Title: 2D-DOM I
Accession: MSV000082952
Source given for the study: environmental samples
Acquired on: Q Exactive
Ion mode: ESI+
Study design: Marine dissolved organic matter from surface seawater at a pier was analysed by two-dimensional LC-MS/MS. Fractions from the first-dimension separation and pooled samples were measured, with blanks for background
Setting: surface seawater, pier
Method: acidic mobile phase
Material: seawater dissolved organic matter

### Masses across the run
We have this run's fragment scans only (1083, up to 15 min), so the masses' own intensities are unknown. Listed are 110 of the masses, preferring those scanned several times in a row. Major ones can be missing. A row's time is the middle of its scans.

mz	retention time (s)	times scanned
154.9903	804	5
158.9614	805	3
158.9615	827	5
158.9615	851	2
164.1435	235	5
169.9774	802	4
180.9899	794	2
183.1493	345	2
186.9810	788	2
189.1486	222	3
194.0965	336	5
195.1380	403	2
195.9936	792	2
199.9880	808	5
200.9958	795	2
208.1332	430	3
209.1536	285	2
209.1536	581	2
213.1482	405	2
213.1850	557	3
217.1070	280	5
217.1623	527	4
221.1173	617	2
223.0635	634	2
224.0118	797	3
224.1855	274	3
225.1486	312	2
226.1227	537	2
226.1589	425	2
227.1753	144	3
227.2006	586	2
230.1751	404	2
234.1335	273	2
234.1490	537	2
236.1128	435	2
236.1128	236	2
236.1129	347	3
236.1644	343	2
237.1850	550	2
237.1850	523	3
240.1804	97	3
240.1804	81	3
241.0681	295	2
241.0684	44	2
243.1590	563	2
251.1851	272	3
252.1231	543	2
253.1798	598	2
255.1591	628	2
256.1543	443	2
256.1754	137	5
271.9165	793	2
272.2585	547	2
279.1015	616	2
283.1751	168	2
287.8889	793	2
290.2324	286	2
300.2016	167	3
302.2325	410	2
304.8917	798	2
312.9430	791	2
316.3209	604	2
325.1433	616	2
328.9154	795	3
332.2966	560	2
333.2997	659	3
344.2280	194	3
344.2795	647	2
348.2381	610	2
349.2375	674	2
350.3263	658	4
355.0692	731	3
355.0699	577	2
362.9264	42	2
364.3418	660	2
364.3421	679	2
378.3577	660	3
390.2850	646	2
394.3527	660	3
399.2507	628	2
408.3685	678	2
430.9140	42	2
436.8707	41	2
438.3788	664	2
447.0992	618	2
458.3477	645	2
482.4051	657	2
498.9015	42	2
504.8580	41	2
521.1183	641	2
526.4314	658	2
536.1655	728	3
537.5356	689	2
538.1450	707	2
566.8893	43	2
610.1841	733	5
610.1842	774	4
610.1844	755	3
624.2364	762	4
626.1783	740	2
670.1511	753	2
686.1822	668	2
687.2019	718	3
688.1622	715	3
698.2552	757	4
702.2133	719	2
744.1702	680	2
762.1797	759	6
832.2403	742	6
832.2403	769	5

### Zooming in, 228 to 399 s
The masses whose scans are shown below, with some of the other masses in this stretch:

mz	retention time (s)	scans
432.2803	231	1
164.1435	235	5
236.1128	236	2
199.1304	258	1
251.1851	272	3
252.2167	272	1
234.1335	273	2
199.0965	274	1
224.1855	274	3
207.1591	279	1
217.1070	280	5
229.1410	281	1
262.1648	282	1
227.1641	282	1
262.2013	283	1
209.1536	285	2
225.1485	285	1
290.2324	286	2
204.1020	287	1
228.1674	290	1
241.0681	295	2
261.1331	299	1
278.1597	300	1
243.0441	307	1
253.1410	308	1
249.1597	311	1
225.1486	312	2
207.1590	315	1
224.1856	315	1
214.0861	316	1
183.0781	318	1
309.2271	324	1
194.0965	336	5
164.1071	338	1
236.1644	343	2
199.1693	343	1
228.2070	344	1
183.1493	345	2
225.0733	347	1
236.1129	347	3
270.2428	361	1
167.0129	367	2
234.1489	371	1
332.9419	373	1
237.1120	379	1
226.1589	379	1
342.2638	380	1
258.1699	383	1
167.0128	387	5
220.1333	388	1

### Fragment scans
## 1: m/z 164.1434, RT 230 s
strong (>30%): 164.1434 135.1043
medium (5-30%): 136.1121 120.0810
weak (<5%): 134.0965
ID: Likely formula C11H17N ([M+H]+, ion C11H18N+). Class: Benzene and substituted derivatives.
Chance of each structure for C11H17N [M+H]+:
- N,N-diethyl-3-methylaniline, CCN(CC)c1cccc(C)c1 48%
- N,N-diethyl-4-methylaniline, CCN(CC)c1ccc(C)cc1 4%
- not listed 48%

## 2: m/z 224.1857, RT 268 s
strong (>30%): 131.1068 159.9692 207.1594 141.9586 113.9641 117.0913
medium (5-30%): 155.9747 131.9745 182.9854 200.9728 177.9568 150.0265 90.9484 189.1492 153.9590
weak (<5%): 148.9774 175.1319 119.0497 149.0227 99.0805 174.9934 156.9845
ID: Precursor loses NH3 to 207.1594. Likely formula C10H22O4 ([M+NH4]+, ion C10H26NO4+). Some main peaks are unassigned, so the spectrum may be mixed.

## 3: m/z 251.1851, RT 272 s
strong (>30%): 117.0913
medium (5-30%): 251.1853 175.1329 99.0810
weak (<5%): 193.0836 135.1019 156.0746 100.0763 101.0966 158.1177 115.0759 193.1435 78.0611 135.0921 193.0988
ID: Fragment formulas: 175.1329 C9H19O3+, 135.1019 C6H15O3+, 117.0913 C6H13O2+, 99.0810 C6H11O+. Likely formula C12H26O5 ([M+H]+, ion C12H27O5+). Class: Organooxygen compounds.
Chance of each structure for C12H26O5 [M+H]+:
- CC(O)COCC(C)OC(C)COCC(C)O 29%
- Tetrapropylene glycol, CC(O)COC(C)COC(C)COC(C)CO 18%
- CC(O)COC(C)COCC(C)OCC(C)O 17%
- 1-[2-[2-(2-hydroxypropoxy)propoxy]propoxy]propan-2-ol, CC(O)COCC(C)OCC(C)OCC(C)O 9%
- 3-[3-[3-(3-hydroxypropoxy)propoxy]propoxy]propan-1-ol, OCCCOCCCOCCCOCCCO 9%
- not listed 18%

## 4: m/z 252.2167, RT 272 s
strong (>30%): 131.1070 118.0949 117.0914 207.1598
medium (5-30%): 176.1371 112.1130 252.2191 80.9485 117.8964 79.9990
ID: Precursor loses C2H7N to 207.1598. Tentative composition C12H30NO4+. Class: Organooxygen compounds.

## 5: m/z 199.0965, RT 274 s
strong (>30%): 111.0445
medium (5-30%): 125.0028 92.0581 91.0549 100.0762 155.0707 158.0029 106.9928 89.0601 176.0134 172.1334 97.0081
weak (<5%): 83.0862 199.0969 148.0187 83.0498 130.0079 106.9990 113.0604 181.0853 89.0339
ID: Assigned product ions: 155.0707 C8H11O3+, 111.0445 C6H7O2+, 91.0549 C7H7+, 89.0601 C4H9O2+. Composition C10H15O4+; not identified further.

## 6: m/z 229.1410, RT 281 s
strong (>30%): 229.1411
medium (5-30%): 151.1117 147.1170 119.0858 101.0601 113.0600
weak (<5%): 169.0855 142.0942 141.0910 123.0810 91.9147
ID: Likely formula C10H22O4 ([M+Na]+, ion C10H22NaO4+). Class: Organooxygen compounds. Another ion of the same compound would help confirm this.

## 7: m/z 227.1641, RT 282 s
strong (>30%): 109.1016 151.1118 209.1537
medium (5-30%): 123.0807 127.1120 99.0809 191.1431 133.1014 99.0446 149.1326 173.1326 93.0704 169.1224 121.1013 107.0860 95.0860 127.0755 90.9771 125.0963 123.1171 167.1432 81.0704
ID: Level 3: related to the [M+H]+ ion of 7-methylidene-10-oxo-4-propan-2-ylundec-5-enoic acid, C=C(C=CC(CCC(=O)O)C(C)C)CCC(C)=O, with -C2H2 (-26.0157 Da). Formula C13H22O3, [M+H]+. The link is tentative.

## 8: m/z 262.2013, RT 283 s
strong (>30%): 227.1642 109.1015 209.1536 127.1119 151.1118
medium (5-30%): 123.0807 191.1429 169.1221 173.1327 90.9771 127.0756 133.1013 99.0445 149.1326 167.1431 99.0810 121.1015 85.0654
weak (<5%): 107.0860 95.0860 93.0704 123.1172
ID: Likely formula C13H24O4 ([M+NH4]+, ion C13H28NO4+).
Chance of each structure for C13H24O4 [M+NH4]+:
- CC(=O)CCC(O)C1(C)CCC(C(C)(C)O)O1 11%
- not listed 89%

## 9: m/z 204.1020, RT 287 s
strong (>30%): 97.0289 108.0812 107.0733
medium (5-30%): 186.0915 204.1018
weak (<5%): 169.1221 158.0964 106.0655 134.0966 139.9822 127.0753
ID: Assigned product ions: 186.0915 C12H12NO+, 108.0812 C7H10N+, 97.0289 C5H5O2+. Likely formula C12H13NO2 ([M+H]+, ion C12H14NO2+).
Chance of each structure for C12H13NO2 [M+H]+:
- N-(4-methylphenyl)-4-oxopent-2-enamide, CC(=O)C=CC(=O)Nc1ccc(C)cc1 48%
- not listed 52%

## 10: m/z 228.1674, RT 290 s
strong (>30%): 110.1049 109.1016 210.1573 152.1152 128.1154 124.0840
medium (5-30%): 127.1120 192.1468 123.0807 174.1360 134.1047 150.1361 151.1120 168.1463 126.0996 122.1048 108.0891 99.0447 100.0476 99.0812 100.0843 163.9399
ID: Precursor loses H2O to 210.1573, 2 H2O to 192.1468, 3 H2O to 174.1360, C2H4O2 to 168.1463. Composition C13H23O3+; not identified further. The selected precursor is its M+1 isotope peak.

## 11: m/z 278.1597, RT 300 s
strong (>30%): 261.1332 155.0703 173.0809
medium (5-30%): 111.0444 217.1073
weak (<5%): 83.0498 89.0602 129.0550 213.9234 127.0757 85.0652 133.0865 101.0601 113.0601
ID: Composition C12H24NO6+; not identified further.

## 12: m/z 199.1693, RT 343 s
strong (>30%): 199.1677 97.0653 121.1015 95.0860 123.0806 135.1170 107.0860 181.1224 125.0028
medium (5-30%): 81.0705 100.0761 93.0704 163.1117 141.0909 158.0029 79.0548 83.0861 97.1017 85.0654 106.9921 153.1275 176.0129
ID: Precursor loses C2H6O to 153.1275. Low-mass fragments fit 97.1017 C7H13+, 97.0653 C6H9O+, 95.0860 C7H11+, 83.0861 C6H11+, 81.0705 C6H9+. No formula scored well. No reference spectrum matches.

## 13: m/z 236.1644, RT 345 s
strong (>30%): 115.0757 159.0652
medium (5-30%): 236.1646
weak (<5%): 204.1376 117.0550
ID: Composition C14H22NO2+; not identified further.

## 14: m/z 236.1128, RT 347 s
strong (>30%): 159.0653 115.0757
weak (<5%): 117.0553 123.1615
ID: Fragment formulas: 159.0653 C7H11O4+, 115.0757 C6H11O2+. Composition C9H18NO6+; not identified further.
Chance of each structure for C9H14O6 [M+NH4]+:
- triacetin, CC(=O)OCC(COC(C)=O)OC(C)=O 41%
- not listed 59%

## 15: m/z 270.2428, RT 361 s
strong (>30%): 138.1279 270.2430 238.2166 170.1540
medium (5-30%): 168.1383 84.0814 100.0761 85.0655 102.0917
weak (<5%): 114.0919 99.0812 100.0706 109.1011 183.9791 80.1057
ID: Likely formula C16H31NO2 ([M+H]+, ion C16H32NO2+).

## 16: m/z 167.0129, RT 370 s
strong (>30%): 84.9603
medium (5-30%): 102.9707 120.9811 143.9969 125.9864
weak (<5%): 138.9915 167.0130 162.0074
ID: Reads as inorganic or metal-containing ion.

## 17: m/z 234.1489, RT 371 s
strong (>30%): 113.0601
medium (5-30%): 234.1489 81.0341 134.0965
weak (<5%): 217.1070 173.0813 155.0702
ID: Composition C14H20NO2+; not identified further.

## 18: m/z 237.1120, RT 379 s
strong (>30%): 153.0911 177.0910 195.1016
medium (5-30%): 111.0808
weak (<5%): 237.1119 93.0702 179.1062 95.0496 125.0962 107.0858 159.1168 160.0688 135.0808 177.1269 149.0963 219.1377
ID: Fragments: 177.0910 C11H13O2+, 153.0911 C9H13O2+. Likely formula C13H16O4 ([M+H]+, ion C13H17O4+).
Chance of each structure for C13H16O4 [M+H]+:
- (3-acetyl-4-hydroxy-2,5,6-trimethylphenyl) acetate, CC(=O)Oc1c(C)c(C)c(O)c(C(C)=O)c1C 7%
- (4-acetyloxy-2,3,5-trimethylphenyl) acetate, CC(=O)Oc1cc(C)c(OC(C)=O)c(C)c1C 5%
- (2-acetyloxy-3,4,5-trimethylphenyl) acetate, CC(=O)Oc1cc(C)c(C)c(C)c1OC(C)=O 3%
- CC(=O)C(=CC=CC(C(C)=O)=C(C)O)C(C)=O (in silico) 3%
- not listed 82%

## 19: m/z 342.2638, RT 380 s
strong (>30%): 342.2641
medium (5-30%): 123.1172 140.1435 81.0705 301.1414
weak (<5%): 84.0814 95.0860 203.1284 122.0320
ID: Fragment formulas: 140.1435 C9H18N+, 123.1172 C9H15+. Composition C19H36NO4+; not identified further. Class: Fatty Acyls.

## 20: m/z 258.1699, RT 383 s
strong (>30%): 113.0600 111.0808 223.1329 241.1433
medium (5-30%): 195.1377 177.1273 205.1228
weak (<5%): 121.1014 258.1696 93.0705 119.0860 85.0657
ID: Fragment formulas: 223.1329 C13H19O3+, 113.0600 C6H9O2+, 111.0808 C7H11O+. Composition C13H24NO4+; not identified further. Class: Lactones.

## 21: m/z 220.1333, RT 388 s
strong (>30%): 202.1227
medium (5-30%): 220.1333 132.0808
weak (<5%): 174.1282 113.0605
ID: Assigned ions: 202.1227 C13H16NO+, 132.0808 C9H10N+. Likely formula C13H17NO2 ([M+H]+, ion C13H18NO2+).
Chance of each structure for C13H17NO2 [M+H]+:
- N-[4-(2-methylpropyl)phenyl]-2-oxopropanamide, CC(=O)C(=O)Nc1ccc(CC(C)C)cc1 14%
- not listed 86%

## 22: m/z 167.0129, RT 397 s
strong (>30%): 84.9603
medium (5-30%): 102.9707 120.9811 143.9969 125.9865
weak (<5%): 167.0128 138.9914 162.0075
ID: Reads as inorganic or metal-containing ion.

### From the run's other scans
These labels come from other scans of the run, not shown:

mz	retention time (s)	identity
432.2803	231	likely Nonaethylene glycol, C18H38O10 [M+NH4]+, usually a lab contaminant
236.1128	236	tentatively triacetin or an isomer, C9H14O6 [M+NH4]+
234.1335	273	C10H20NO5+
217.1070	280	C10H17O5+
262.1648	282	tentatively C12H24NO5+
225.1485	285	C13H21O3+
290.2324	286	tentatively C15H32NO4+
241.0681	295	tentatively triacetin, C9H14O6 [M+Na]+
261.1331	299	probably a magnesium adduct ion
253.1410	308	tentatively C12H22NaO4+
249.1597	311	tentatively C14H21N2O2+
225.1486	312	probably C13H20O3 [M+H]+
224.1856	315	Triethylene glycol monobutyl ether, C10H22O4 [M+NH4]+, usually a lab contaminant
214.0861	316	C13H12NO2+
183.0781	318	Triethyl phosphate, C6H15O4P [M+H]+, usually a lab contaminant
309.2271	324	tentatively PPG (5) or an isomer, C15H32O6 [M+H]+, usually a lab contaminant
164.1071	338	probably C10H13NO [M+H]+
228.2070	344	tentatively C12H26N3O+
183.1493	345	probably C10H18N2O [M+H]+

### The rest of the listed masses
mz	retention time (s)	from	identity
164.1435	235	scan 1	probably C11H17N [M+H]+
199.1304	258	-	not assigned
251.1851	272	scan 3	probably C12H26O5 [M+H]+
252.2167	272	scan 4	tentatively C12H30NO4+
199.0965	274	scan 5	C10H15O4+
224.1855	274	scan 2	probably C10H22O4 [M+NH4]+ (the spectrum may be mixed)
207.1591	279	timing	probably [M+H]+ of the molecule that gives 224.1855 (C10H22O4)
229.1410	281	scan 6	probably C10H22O4 [M+Na]+
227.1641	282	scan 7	probably C13H22O3 [M+H]+
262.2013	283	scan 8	probably C13H24O4 [M+NH4]+
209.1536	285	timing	probably [M+H-H2O]+ of the molecule that gives 227.1641 (C13H22O3)
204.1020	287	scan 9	probably C12H13NO2 [M+H]+
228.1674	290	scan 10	perhaps an isotope peak of C13H23O3+
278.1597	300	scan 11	C12H24NO6+
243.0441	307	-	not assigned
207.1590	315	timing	probably [M+H]+ of the molecule that gives 224.1856 (Triethylene glycol monobutyl ether), usually a lab contaminant
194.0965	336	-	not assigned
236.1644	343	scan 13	C14H22NO2+
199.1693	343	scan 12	not assigned
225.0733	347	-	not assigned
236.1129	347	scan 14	C9H18NO6+
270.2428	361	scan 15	probably C16H31NO2 [M+H]+
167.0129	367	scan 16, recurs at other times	probably an inorganic or metal-containing ion (perhaps background, or a peak's tail)
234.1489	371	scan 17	C14H20NO2+
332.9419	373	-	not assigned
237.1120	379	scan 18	probably C13H16O4 [M+H]+
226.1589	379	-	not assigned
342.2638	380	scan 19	C19H36NO4+
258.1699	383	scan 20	C13H24NO4+
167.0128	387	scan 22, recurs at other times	probably an inorganic or metal-containing ion (perhaps background, or a peak's tail)
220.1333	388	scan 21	probably C13H17NO2 [M+H]+

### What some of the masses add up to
- At 274 s, 2 masses probably come from one molecule, C10H22O4: 224.1855 [M+NH4]+ and 207.1591 [M+H]+.
- At 282 s, 2 masses probably come from one molecule, C13H22O3: 227.1641 [M+H]+ and 209.1536 [M+H-H2O]+.
- At 315 s, 2 masses probably come from one molecule, Triethylene glycol monobutyl ether (C10H22O4), usually a lab contaminant: 224.1856 [M+NH4]+ and 207.1590 [M+H]+.